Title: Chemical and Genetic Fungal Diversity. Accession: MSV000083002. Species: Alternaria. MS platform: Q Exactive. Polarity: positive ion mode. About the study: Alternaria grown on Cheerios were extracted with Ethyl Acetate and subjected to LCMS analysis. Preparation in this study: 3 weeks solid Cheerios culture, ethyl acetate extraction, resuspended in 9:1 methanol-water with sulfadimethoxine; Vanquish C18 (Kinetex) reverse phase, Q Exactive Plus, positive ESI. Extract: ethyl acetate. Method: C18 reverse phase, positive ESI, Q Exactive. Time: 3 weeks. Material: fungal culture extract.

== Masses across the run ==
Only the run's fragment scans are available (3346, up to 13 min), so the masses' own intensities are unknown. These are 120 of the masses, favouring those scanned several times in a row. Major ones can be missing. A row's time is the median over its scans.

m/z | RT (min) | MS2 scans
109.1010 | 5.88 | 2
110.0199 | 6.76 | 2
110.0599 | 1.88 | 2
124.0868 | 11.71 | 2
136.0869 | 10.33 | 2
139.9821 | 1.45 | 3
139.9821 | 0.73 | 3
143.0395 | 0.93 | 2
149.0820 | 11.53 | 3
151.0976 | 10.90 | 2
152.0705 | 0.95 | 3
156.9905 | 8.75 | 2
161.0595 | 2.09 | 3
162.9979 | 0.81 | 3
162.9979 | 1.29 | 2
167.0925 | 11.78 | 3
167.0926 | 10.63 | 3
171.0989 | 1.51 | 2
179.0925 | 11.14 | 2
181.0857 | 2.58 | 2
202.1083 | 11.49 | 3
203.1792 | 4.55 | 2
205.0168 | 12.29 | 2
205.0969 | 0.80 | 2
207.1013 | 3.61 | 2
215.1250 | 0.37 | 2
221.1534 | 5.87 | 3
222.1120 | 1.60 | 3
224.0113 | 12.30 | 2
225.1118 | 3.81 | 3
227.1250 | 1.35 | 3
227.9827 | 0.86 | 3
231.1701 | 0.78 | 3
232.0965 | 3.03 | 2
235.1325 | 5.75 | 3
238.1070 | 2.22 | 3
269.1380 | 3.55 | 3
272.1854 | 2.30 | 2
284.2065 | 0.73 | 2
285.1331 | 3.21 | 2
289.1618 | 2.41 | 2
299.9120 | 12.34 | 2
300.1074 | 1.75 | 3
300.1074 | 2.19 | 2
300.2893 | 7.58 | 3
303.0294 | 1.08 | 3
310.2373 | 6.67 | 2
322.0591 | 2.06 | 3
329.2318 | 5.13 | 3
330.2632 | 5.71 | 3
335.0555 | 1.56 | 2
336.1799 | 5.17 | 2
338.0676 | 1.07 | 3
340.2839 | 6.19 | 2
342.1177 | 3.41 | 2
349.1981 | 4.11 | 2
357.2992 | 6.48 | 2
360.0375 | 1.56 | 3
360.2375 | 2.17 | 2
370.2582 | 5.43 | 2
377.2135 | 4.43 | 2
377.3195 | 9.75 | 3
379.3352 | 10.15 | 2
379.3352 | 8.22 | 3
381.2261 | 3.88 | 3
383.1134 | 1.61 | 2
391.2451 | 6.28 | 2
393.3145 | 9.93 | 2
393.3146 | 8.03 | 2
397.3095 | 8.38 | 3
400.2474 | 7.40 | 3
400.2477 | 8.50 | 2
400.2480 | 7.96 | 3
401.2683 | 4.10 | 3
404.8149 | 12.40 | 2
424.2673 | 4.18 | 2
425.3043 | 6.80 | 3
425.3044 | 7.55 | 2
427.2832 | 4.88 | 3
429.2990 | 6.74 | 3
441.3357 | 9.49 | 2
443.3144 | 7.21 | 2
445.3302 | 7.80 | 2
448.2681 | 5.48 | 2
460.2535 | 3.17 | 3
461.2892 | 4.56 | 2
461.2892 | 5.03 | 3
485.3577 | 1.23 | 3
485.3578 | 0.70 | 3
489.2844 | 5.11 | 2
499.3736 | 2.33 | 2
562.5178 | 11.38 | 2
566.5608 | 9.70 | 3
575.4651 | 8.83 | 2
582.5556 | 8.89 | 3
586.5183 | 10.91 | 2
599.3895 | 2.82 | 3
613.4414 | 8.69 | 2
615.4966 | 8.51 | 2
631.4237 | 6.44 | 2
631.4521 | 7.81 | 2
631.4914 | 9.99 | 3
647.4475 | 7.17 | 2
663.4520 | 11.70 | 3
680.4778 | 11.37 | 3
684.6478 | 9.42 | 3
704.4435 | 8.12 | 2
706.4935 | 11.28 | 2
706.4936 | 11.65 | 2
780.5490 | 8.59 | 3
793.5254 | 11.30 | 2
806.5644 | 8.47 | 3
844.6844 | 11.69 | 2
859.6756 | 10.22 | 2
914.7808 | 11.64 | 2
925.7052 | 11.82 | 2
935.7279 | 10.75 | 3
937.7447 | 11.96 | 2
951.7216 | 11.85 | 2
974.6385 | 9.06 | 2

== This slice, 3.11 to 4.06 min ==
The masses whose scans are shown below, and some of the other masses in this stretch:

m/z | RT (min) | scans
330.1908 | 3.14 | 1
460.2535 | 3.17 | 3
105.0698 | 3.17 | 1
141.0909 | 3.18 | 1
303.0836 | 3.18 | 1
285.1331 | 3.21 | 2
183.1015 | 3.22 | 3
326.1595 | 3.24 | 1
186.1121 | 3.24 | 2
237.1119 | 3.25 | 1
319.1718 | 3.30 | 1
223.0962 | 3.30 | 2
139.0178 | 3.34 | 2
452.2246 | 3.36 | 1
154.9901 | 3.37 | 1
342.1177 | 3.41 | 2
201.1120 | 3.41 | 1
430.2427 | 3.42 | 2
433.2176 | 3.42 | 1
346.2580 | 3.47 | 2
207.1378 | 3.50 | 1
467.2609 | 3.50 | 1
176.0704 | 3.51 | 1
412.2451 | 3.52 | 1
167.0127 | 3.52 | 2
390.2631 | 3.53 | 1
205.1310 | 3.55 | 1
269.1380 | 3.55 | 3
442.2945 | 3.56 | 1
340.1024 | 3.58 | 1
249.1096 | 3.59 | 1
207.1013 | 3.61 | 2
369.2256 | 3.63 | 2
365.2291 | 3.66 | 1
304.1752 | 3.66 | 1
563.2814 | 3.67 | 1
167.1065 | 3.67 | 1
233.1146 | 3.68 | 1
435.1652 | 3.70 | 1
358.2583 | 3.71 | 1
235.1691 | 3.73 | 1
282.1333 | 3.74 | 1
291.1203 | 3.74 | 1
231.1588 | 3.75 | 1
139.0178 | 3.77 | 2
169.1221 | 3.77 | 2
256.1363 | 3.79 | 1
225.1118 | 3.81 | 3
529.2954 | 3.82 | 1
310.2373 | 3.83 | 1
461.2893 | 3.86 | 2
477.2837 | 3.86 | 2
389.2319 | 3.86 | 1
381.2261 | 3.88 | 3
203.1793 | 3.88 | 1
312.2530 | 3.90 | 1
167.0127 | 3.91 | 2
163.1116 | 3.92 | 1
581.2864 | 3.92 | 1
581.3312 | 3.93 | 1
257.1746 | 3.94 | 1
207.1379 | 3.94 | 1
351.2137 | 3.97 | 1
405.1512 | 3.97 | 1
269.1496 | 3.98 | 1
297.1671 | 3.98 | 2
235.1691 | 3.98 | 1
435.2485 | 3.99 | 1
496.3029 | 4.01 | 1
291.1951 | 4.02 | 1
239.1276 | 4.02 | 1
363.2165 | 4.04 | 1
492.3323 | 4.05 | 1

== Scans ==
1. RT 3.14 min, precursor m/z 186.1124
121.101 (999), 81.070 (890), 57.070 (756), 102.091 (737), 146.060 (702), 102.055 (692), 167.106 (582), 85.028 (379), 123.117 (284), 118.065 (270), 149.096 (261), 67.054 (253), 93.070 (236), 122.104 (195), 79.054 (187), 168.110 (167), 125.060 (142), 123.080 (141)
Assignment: Ion C9H16NO3+, likely [M+H]+ of C9H15NO3; structure open.
Ranked candidates for C9H15NO3 [M+H]+:
CC(=O)CC(=O)NC(=O)CC(C)C (in silico), p=0.07
2-methyl-N-(3-oxobutanoyl)butanamide, CCC(C)C(=O)NC(=O)CC(C)=O, p=0.06
N-(3-oxobutanoyl)pentanamide, CCCCC(=O)NC(=O)CC(C)=O, p=0.04
not listed, p=0.83
Peak formulas, by exact mass:
57.070 C4H9+
67.054 C5H7+
79.054 C6H7+
81.070 C6H9+
85.028 C4H5O2+
93.070 C7H9+ (C2H7NO3 lost)
102.055 C4H8NO2+ (C5H8O lost)
102.091 C5H12NO+ (C4H4O2 lost)
118.065 C8H8N+
123.080 C8H11O+ (CH5NO2 lost)
125.060 C7H9O2+ (C2H7NO lost)

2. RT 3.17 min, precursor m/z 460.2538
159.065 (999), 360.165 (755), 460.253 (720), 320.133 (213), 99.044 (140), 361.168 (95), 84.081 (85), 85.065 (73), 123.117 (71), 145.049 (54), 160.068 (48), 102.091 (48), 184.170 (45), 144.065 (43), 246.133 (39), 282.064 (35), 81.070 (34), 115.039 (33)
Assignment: Ion C22H38NO9+, likely [M+H]+ of C22H37NO9; structure open.
Ranked candidates for C22H37NO9 [M+H]+:
COC(=O)CCC(=O)OCCOC(=O)CCC(=O)OCCN1C(C)(C)CC(O)CC1(C)C (in silico), p=0.18
not listed, p=0.82
Peak formulas, by exact mass:
84.081 C5H10N+
85.065 C5H9O+
99.044 C5H7O2+
102.091 C5H12NO+
123.117 C9H15+
144.065 C6H10NO3+
145.049 C6H9O4+
159.065 C7H11O4+
184.170 C11H22NO+
320.133 C13H22NO8+
360.165 C16H26NO8+
460.253 C22H38NO9+ precursor

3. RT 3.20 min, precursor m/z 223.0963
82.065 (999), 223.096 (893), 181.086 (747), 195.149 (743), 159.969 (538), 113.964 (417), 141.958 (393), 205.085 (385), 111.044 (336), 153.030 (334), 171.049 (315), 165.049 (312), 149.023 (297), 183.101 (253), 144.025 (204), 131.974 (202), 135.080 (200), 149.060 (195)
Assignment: Precursor loses C2H2O to 181.086. Low-mass fragments fit 135.080 C9H11O+, 111.044 C6H7O2+, 82.065 C5H8N+. No formula scored well. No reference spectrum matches.

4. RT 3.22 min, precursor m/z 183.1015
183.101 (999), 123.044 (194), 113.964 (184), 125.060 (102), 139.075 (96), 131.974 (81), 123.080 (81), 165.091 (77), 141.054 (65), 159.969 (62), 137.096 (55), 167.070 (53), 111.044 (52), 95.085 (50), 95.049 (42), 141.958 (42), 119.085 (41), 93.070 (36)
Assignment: Ion C10H15O3+, likely [M+H]+ of C10H14O3; structure open.
Peak formulas, by exact mass:
93.070 C7H9+ (C3H6O3 lost)
95.049 C6H7O+ (C4H8O2 lost)
95.085 C7H11+ (C3H4O3 lost)
111.044 C6H7O2+ (C4H8O lost)
119.085 C9H11+ (CH2O2 + H2O lost)
123.044 C7H7O2+ (C3H8O lost)
123.080 C8H11O+ (C2H4O2 lost)
125.060 C7H9O2+ (C3H6O lost)
137.096 C9H13O+ (CH2O2 lost)
139.075 C8H11O2+ (C2H4O lost)
141.054 C7H9O3+ (C3H6 lost)
165.091 C10H13O2+ (H2O lost)
167.070 C9H11O3+ (CH4 lost)
183.101 C10H15O3+ precursor

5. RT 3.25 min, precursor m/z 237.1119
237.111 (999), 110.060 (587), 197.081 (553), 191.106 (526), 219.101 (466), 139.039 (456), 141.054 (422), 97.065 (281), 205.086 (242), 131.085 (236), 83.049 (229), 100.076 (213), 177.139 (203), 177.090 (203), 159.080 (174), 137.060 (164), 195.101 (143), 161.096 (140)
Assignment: Ion C13H17O4+, likely [M+H]+ of C13H16O4; structure open.
Ranked candidates for C13H16O4 [M+H]+:
COc1cc(C=CC(C)=CCO)oc(=O)c1C (in silico), p=0.05
CC=C(C)C1OC1c1cc(OC)c(C)c(=O)o1 (in silico), p=0.04
COC1=C(C)C(=O)C(C)(C2=CC(=O)OC2)CC1, p=0.04
not listed, p=0.87
Peak formulas, by exact mass:
83.049 C5H7O+
97.065 C6H9O+
131.085 C10H11+
137.060 C8H9O2+
139.039 C7H7O3+ (C6H10O lost)
141.054 C7H9O3+ (C6H8O lost)
159.080 C11H11O+ (C2H6O3 lost)
161.096 C11H13O+ (C2H4O3 lost)
177.090 C11H13O2+ (C2H4O2 lost)
191.106 C12H15O2+ (CH2O2 lost)
195.101 C11H15O3+ (C2H2O lost)
197.081 C10H13O4+ (C3H4 lost)
205.086 C12H13O3+ (CH4O lost)
219.101 C13H15O3+ (H2O lost)
237.111 C13H17O4+ precursor

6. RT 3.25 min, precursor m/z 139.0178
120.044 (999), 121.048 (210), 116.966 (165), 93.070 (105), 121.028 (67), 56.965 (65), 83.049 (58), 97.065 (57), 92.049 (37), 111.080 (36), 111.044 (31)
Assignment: No formula scored well. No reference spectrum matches.

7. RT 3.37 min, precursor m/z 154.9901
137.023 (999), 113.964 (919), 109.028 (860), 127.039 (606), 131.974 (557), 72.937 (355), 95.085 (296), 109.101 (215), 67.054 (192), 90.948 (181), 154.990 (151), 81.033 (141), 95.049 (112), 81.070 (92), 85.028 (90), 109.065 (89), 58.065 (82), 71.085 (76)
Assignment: Likely iron adduct ion: FeC4H7N2O+.

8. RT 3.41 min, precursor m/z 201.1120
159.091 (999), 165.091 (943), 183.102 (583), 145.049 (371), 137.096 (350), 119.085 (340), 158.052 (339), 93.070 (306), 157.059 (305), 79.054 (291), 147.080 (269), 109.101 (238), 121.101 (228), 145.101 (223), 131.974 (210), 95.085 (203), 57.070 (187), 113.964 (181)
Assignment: Precursor loses H2O to 183.102, 2 H2O to 165.091, C4H8 to 145.049, CH2O2 + H2O to 137.096. Low-mass fragments fit 159.091 C10H11N2+, 145.049 C6H9O4+, 137.096 C9H13O+, 109.101 C8H13+, 95.085 C7H11+, 93.070 C7H9+, 79.054 C6H7+, 57.070 C4H9+. No formula scored well. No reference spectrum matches.

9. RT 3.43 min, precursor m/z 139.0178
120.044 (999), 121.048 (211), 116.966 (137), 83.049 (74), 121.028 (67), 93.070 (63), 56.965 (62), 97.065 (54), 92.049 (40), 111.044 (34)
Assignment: No formula scored well. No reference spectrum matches.

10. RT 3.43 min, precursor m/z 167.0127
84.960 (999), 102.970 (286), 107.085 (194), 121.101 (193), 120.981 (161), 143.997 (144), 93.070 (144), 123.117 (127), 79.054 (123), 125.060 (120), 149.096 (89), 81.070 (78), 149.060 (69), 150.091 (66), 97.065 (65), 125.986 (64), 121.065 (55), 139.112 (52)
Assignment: Reads as inorganic or metal-containing ion. This scan alone may not settle the call.

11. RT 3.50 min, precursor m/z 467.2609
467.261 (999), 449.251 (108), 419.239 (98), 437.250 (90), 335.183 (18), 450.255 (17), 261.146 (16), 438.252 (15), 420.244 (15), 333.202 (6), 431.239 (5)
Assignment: Ion C23H40NaO8+, likely [M+Na]+ of C23H40O8; structure open.
Peak formulas, by exact mass:
261.146 C14H22NaO3+
333.202 C18H30NaO4+
335.183 C17H28NaO5+
419.239 C22H36NaO6+ (CH4O2 lost)
437.250 C22H38NaO7+ (CH2O lost)
449.251 C23H38NaO7+ (H2O lost)
467.261 C23H40NaO8+ precursor

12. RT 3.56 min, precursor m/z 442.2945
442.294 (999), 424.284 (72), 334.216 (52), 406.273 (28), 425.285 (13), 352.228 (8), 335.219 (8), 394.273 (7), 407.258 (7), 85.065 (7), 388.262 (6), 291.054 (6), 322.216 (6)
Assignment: Ion C27H40NO4+, likely [M+H]+ of C27H39NO4; structure open.
Peak formulas, by exact mass:
85.065 C5H9O+
322.216 C22H28NO+
352.228 C23H30NO2+ (C4H10O2 lost)
388.262 C27H34NO+ (3 H2O lost)
394.273 C26H36NO2+ (CH4O2 lost)
406.273 C27H36NO2+ (2 H2O lost)
407.258 C27H35O3+ (H2O + NH3 lost)
424.284 C27H38NO3+ (H2O lost)
442.294 C27H40NO4+ precursor

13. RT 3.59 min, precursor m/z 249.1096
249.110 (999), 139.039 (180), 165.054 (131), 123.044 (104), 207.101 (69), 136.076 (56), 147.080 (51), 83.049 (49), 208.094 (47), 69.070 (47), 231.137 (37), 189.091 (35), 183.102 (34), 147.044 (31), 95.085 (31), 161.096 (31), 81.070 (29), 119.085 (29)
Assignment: The ion is C12H18NaO4+. This ion alone may not settle the call.
Peak formulas, by exact mass:
69.070 C5H9+
81.070 C6H9+
83.049 C5H7O+
95.085 C7H11+
119.085 C9H11+
123.044 C7H7O2+
139.039 C7H7O3+
147.044 C9H7O2+
147.080 C10H11O+
161.096 C11H13O+
165.054 C9H9O3+
183.102 C10H15O3+ (C2H3NaO lost)
189.091 C12H13O2+
207.101 C12H15O3+
249.110 C12H18NaO4+ precursor

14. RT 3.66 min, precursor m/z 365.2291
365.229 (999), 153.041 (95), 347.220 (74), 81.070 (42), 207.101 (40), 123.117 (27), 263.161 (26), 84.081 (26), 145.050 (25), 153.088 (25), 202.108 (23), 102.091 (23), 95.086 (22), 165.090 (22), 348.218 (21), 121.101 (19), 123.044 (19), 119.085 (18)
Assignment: Precursor loses H2O to 347.220. Low-mass fragments fit 123.117 C9H15+, 123.044 C7H7O2+, 119.085 C9H11+, 102.091 C5H12NO+, 95.086 C7H11+, 84.081 C5H10N+, 81.070 C6H9+. No formula scored well. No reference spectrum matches.

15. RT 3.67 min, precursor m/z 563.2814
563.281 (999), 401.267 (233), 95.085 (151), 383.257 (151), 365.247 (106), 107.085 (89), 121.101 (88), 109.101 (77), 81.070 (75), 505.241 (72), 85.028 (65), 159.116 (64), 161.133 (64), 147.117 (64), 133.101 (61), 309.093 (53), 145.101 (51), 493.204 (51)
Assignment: Tentative composition C28H44NaO10+.
Peak formulas, by exact mass:
81.070 C6H9+
85.028 C4H5O2+
95.085 C7H11+
107.085 C8H11+
109.101 C8H13+
133.101 C10H13+
145.101 C11H13+
147.117 C11H15+
159.116 C12H15+
161.133 C12H17+
309.093 C13H18NaO7+
365.247 C25H33O2+
383.257 C25H35O3+
401.267 C25H37O4+
493.204 C23H34NaO10+ (C5H10 lost)
563.281 C28H44NaO10+ precursor

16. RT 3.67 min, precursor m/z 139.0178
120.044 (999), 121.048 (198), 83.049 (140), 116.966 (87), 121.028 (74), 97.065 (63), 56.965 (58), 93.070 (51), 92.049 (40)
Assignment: No formula scored well. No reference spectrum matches.

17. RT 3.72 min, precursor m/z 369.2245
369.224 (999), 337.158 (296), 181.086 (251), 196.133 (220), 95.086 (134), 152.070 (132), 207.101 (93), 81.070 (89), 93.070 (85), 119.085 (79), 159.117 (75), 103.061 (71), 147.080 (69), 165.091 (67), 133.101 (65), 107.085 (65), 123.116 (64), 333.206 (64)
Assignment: Ion C18H34NaO6+, likely [M+Na]+ of C18H34O6; structure open. This scan alone may not settle the call.
Ranked candidates for C18H34O6 [M+Na]+:
Sorbitan monolaurate, CCCCCCCCCCCC(=O)OCC(O)C1OCC(O)C1O, p=0.29
not listed, p=0.71
Peak formulas, by exact mass:
81.070 C6H9+
93.070 C7H9+
95.086 C7H11+
107.085 C8H11+
119.085 C9H11+
123.116 C9H15+
133.101 C10H13+
147.080 C10H11O+
159.117 C12H15+
165.091 C10H13O2+
181.086 C10H13O3+
369.224 C18H34NaO6+ precursor

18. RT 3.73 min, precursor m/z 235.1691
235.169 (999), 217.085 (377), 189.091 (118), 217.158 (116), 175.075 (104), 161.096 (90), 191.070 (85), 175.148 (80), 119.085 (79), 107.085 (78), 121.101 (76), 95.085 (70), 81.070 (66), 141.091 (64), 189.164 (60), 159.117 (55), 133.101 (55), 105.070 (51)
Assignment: The ion is C15H23O2+.
Ranked candidates for C15H22O2 [M+H]+:
Valerenic acid, CC(=CC1CCC(C)C2CCC(C)=C12)C(=O)O, p=0.11
not listed, p=0.89
Peak formulas, by exact mass:
81.070 C6H9+
95.085 C7H11+
105.070 C8H9+
107.085 C8H11+
119.085 C9H11+
133.101 C10H13+
141.091 C8H13O2+ (C7H10 lost)
159.117 C12H15+ (C3H8O2 lost)
161.096 C11H13O+ (C4H10O lost)
175.148 C13H19+ (C2H4O2 lost)
189.164 C14H21+ (CH2O2 lost)
217.158 C15H21O+ (H2O lost)
235.169 C15H23O2+ precursor

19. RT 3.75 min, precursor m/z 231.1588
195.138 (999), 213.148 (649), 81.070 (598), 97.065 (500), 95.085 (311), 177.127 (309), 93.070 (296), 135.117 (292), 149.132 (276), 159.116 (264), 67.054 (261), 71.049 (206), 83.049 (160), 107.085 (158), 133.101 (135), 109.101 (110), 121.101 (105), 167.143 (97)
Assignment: Ion C12H23O4+, likely [M+H]+ of C12H22O4; structure open.
Ranked candidates for C12H22O4 [M+H]+:
Dodecanedioic acid, O=C(O)CCCCCCCCCCC(=O)O, p=0.26
not listed, p=0.74
Peak formulas, by exact mass:
67.054 C5H7+
71.049 C4H7O+
81.070 C6H9+
83.049 C5H7O+
93.070 C7H9+
95.085 C7H11+
97.065 C6H9O+
107.085 C8H11+
109.101 C8H13+
133.101 C10H13+
135.117 C10H15+
149.132 C11H17+
159.116 C12H15+
167.143 C11H19O+ (CH2O2 + H2O lost)
177.127 C12H17O+ (3 H2O lost)
195.138 C12H19O2+ (2 H2O lost)
213.148 C12H21O3+ (H2O lost)

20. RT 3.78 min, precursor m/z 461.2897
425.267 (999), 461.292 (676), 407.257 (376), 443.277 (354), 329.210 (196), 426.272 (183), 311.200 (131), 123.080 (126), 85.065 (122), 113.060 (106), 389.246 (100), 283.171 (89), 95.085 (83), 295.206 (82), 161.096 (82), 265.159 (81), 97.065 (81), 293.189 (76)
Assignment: Low-mass fragments fit 123.080 C8H11O+, 113.060 C6H9O2+, 97.065 C6H9O+, 95.085 C7H11+, 85.065 C5H9O+. No formula scored well. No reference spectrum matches.

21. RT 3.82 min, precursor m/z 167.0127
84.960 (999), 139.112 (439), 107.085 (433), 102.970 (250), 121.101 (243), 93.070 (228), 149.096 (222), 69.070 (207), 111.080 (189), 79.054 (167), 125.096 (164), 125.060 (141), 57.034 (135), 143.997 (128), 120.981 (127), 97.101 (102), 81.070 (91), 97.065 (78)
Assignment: Reads as inorganic or metal-containing ion. This scan alone may not settle the call.

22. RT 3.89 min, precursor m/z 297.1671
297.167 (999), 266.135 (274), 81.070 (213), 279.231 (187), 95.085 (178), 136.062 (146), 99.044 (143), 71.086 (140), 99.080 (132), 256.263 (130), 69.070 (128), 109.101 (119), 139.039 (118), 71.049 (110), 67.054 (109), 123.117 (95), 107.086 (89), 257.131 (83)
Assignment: Low-mass fragments fit 136.062 C5H6N5+, 123.117 C9H15+, 109.101 C8H13+, 107.086 C8H11+, 99.080 C6H11O+, 99.044 C5H7O2+, 95.085 C7H11+, 81.070 C6H9+, 71.086 C5H11+, 71.049 C4H7O+, 69.070 C5H9+, 67.054 C5H7+. No formula scored well. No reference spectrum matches.

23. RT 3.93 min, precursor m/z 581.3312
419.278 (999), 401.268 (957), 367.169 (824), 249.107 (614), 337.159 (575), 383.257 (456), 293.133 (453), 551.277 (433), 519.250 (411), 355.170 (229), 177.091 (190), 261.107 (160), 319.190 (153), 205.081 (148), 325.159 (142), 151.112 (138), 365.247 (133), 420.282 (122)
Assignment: The ion is C31H49O10+. Much of the strong signal is not assigned to this ion.

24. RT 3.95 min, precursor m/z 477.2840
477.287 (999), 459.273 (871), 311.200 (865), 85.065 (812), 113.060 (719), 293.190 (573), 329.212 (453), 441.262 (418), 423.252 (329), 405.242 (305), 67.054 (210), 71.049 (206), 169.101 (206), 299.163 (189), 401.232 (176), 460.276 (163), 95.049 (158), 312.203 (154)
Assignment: Ion C27H41O7+, likely [M+H]+ of C27H40O7; structure open.
Peak formulas, by exact mass:
67.054 C5H7+
71.049 C4H7O+
85.065 C5H9O+
95.049 C6H7O+
113.060 C6H9O2+
169.101 C13H13+
299.163 C19H23O3+
311.200 C21H27O2+
329.212 C21H29O3+
401.232 C24H33O5+ (C3H8O2 lost)
405.242 C27H33O3+
423.252 C27H35O4+ (3 H2O lost)
441.262 C27H37O5+ (2 H2O lost)
459.273 C27H39O6+ (H2O lost)
477.287 C27H41O7+ precursor

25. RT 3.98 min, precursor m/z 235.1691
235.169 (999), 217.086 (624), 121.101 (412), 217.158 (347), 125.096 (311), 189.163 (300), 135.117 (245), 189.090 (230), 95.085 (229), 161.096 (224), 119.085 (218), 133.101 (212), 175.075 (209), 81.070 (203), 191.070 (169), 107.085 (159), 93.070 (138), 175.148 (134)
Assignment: The ion is C15H23O2+.
Ranked candidates for C15H22O2 [M+H]+:
Germacrone 4,5-epoxide, CC1=CCCC2(C)OC2CC(=C(C)C)C(=O)C1, p=0.05
CC1CCC2C(C(=O)O)=CC3CC(C)(C)CC132, p=0.04
Dehydrocurdione, CC1=CCCC(C)C(=O)CC(=C(C)C)C(=O)C1, p=0.03
not listed, p=0.88
Peak formulas, by exact mass:
81.070 C6H9+
93.070 C7H9+
95.085 C7H11+
107.085 C8H11+
119.085 C9H11+
125.096 C8H13O+
133.101 C10H13+
135.117 C10H15+
161.096 C11H13O+ (C4H10O lost)
175.148 C13H19+ (C2H4O2 lost)
189.163 C14H21+ (CH2O2 lost)
217.158 C15H21O+ (H2O lost)
235.169 C15H23O2+ precursor

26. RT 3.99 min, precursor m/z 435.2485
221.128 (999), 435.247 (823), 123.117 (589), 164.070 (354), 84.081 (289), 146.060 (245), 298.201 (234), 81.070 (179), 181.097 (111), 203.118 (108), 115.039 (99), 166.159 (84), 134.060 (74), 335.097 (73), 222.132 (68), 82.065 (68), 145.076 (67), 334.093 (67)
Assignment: Ion C23H35N2O6+, likely [M+H]+ of C23H34N2O6; structure open. Class: Benzene and substituted derivatives.
Peak formulas, by exact mass:
81.070 C6H9+
82.065 C5H8N+
84.081 C5H10N+
115.039 C5H7O3+
123.117 C9H15+
134.060 C8H8NO+
145.076 C9H9N2+
146.060 C9H8NO+
164.070 C9H10NO2+
166.159 C11H20N+
181.097 C9H13N2O2+
203.118 C12H15N2O+
221.128 C12H17N2O2+
298.201 C16H28NO4+
435.247 C23H35N2O6+ precursor

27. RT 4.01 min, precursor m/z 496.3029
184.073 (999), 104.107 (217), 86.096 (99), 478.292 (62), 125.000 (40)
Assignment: [M+H]+ of PC 15:0, C23H46NO8P.
Peak formulas, by exact mass:
86.096 C5H12N+
104.107 C5H14NO+
184.073 C5H15NO4P+
478.292 C23H45NO7P+ (H2O lost)

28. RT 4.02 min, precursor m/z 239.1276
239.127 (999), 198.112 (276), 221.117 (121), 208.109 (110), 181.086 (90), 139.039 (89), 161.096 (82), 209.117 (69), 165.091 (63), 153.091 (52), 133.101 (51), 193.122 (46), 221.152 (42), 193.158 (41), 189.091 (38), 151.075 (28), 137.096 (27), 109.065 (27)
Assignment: Ion C13H19O4+, likely [M+H]+ of C13H18O4; structure open. This scan alone may not settle the call.
Ranked candidates for C13H18O4 [M+H]+:
9-Hydroxylarone, CCC(O)C=C(C)c1cc(OC)c(C)c(=O)o1, p=0.08
COc1cc(C=CC(C)C(C)O)oc(=O)c1C (in silico), p=0.06
Penpolonin B, CC(=CC(C)CCO)c1cc(O)c(C)c(=O)o1, p=0.03
COc1cc(C(C)=CCC(C)O)oc(=O)c1C (in silico), p=0.03
not listed, p=0.80
Peak formulas, by exact mass:
109.065 C7H9O+
133.101 C10H13+
137.096 C9H13O+
139.039 C7H7O3+
151.075 C9H11O2+ (C4H8O2 lost)
153.091 C9H13O2+ (C4H6O2 lost)
161.096 C11H13O+ (C2H6O3 lost)
165.091 C10H13O2+ (C3H6O2 lost)
181.086 C10H13O3+ (C3H6O lost)
189.091 C12H13O2+
193.122 C12H17O2+ (CH2O2 lost)
208.109 C12H16O3+•
209.117 C12H17O3+ (CH2O lost)
221.117 C13H17O3+ (H2O lost)
239.127 C13H19O4+ precursor

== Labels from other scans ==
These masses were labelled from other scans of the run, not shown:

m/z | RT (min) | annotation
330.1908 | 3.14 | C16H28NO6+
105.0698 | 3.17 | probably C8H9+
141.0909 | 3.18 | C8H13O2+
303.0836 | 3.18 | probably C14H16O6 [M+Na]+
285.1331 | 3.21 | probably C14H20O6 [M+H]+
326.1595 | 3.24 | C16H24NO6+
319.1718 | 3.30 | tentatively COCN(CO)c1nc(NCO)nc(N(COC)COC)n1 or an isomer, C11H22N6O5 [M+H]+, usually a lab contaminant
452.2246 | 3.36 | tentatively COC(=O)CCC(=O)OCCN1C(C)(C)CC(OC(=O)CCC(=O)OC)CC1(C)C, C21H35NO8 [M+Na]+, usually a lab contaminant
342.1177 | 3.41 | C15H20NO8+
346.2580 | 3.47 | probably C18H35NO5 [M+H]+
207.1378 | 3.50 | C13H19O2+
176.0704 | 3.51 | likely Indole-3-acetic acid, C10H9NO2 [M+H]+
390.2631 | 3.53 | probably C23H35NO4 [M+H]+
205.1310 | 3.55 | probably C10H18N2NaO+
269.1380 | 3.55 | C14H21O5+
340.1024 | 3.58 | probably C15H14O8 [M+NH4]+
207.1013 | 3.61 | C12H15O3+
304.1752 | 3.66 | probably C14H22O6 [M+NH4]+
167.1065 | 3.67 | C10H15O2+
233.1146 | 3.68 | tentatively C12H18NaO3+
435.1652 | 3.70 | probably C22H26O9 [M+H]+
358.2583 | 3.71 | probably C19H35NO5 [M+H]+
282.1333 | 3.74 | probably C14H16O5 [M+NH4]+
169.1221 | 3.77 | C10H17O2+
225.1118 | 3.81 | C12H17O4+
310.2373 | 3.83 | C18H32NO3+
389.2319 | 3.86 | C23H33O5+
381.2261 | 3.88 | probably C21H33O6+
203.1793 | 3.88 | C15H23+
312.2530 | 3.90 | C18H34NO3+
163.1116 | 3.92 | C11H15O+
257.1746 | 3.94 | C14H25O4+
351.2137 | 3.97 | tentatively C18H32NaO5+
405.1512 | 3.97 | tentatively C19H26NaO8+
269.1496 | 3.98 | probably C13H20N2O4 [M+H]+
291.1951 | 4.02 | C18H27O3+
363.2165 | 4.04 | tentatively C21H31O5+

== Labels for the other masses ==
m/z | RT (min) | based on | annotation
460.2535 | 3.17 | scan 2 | probably C22H37NO9 [M+H]+
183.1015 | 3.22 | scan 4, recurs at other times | probably C10H14O3 [M+H]+ (perhaps background, or a peak's tail)
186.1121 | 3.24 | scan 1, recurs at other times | probably C9H15NO3 [M+H]+ (perhaps background, or a peak's tail)
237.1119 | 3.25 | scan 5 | probably C13H16O4 [M+H]+
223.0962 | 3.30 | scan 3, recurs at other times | not assigned (perhaps background, or a peak's tail)
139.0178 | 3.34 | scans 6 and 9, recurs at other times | not assigned (perhaps background, or a peak's tail)
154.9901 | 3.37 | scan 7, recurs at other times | probably an iron adduct ion (perhaps background, or a peak's tail)
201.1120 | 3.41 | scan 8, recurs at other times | not assigned (perhaps background, or a peak's tail)
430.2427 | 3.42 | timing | probably [M+H]+ of the molecule that gives 452.2246 (C21H35NO8), usually a lab contaminant
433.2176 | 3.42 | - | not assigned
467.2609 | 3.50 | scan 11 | probably C23H40O8 [M+Na]+
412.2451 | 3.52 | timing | probably [M+Na]+ of the molecule that gives 390.2631 (C23H35NO4)
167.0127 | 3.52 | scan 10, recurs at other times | probably an inorganic or metal-containing ion (perhaps background, or a peak's tail)
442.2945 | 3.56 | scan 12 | probably C27H39NO4 [M+H]+
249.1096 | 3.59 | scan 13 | probably C12H18NaO4+
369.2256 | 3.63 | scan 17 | probably C18H34O6 [M+Na]+
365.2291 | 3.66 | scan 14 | not assigned
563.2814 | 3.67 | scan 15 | tentatively C28H44NaO10+
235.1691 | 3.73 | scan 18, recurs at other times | C15H23O2+ (perhaps background, or a peak's tail)
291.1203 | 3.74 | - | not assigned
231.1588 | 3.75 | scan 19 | probably C12H22O4 [M+H]+
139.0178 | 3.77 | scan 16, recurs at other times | not assigned (perhaps background, or a peak's tail)
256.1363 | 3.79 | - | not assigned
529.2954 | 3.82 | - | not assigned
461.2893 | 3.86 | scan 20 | not assigned
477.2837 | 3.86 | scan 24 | probably C27H40O7 [M+H]+
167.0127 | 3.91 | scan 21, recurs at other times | probably an inorganic or metal-containing ion (perhaps background, or a peak's tail)
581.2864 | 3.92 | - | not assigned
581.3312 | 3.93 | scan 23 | probably C31H49O10+ (the spectrum may be mixed)
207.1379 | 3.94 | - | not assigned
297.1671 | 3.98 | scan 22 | not assigned
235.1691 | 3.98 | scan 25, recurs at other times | C15H23O2+ (perhaps background, or a peak's tail)
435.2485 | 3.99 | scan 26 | probably C23H34N2O6 [M+H]+
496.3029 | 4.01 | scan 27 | PC 15:0, C23H46NO8P [M+H]+
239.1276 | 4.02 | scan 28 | probably C13H18O4 [M+H]+
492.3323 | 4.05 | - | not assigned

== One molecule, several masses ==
- At 3.36 min, 2 masses probably come from one molecule, tentatively COC(=O)CCC(=O)OCCN1C(C)(C)CC(OC(=O)CCC(=O)OC)CC1(C)C (C21H35NO8), usually a lab contaminant: 452.2246 [M+Na]+ and 430.2427 [M+H]+.
- At 3.53 min, 2 masses probably come from one molecule, C23H35NO4: 390.2631 [M+H]+ and 412.2451 [M+Na]+.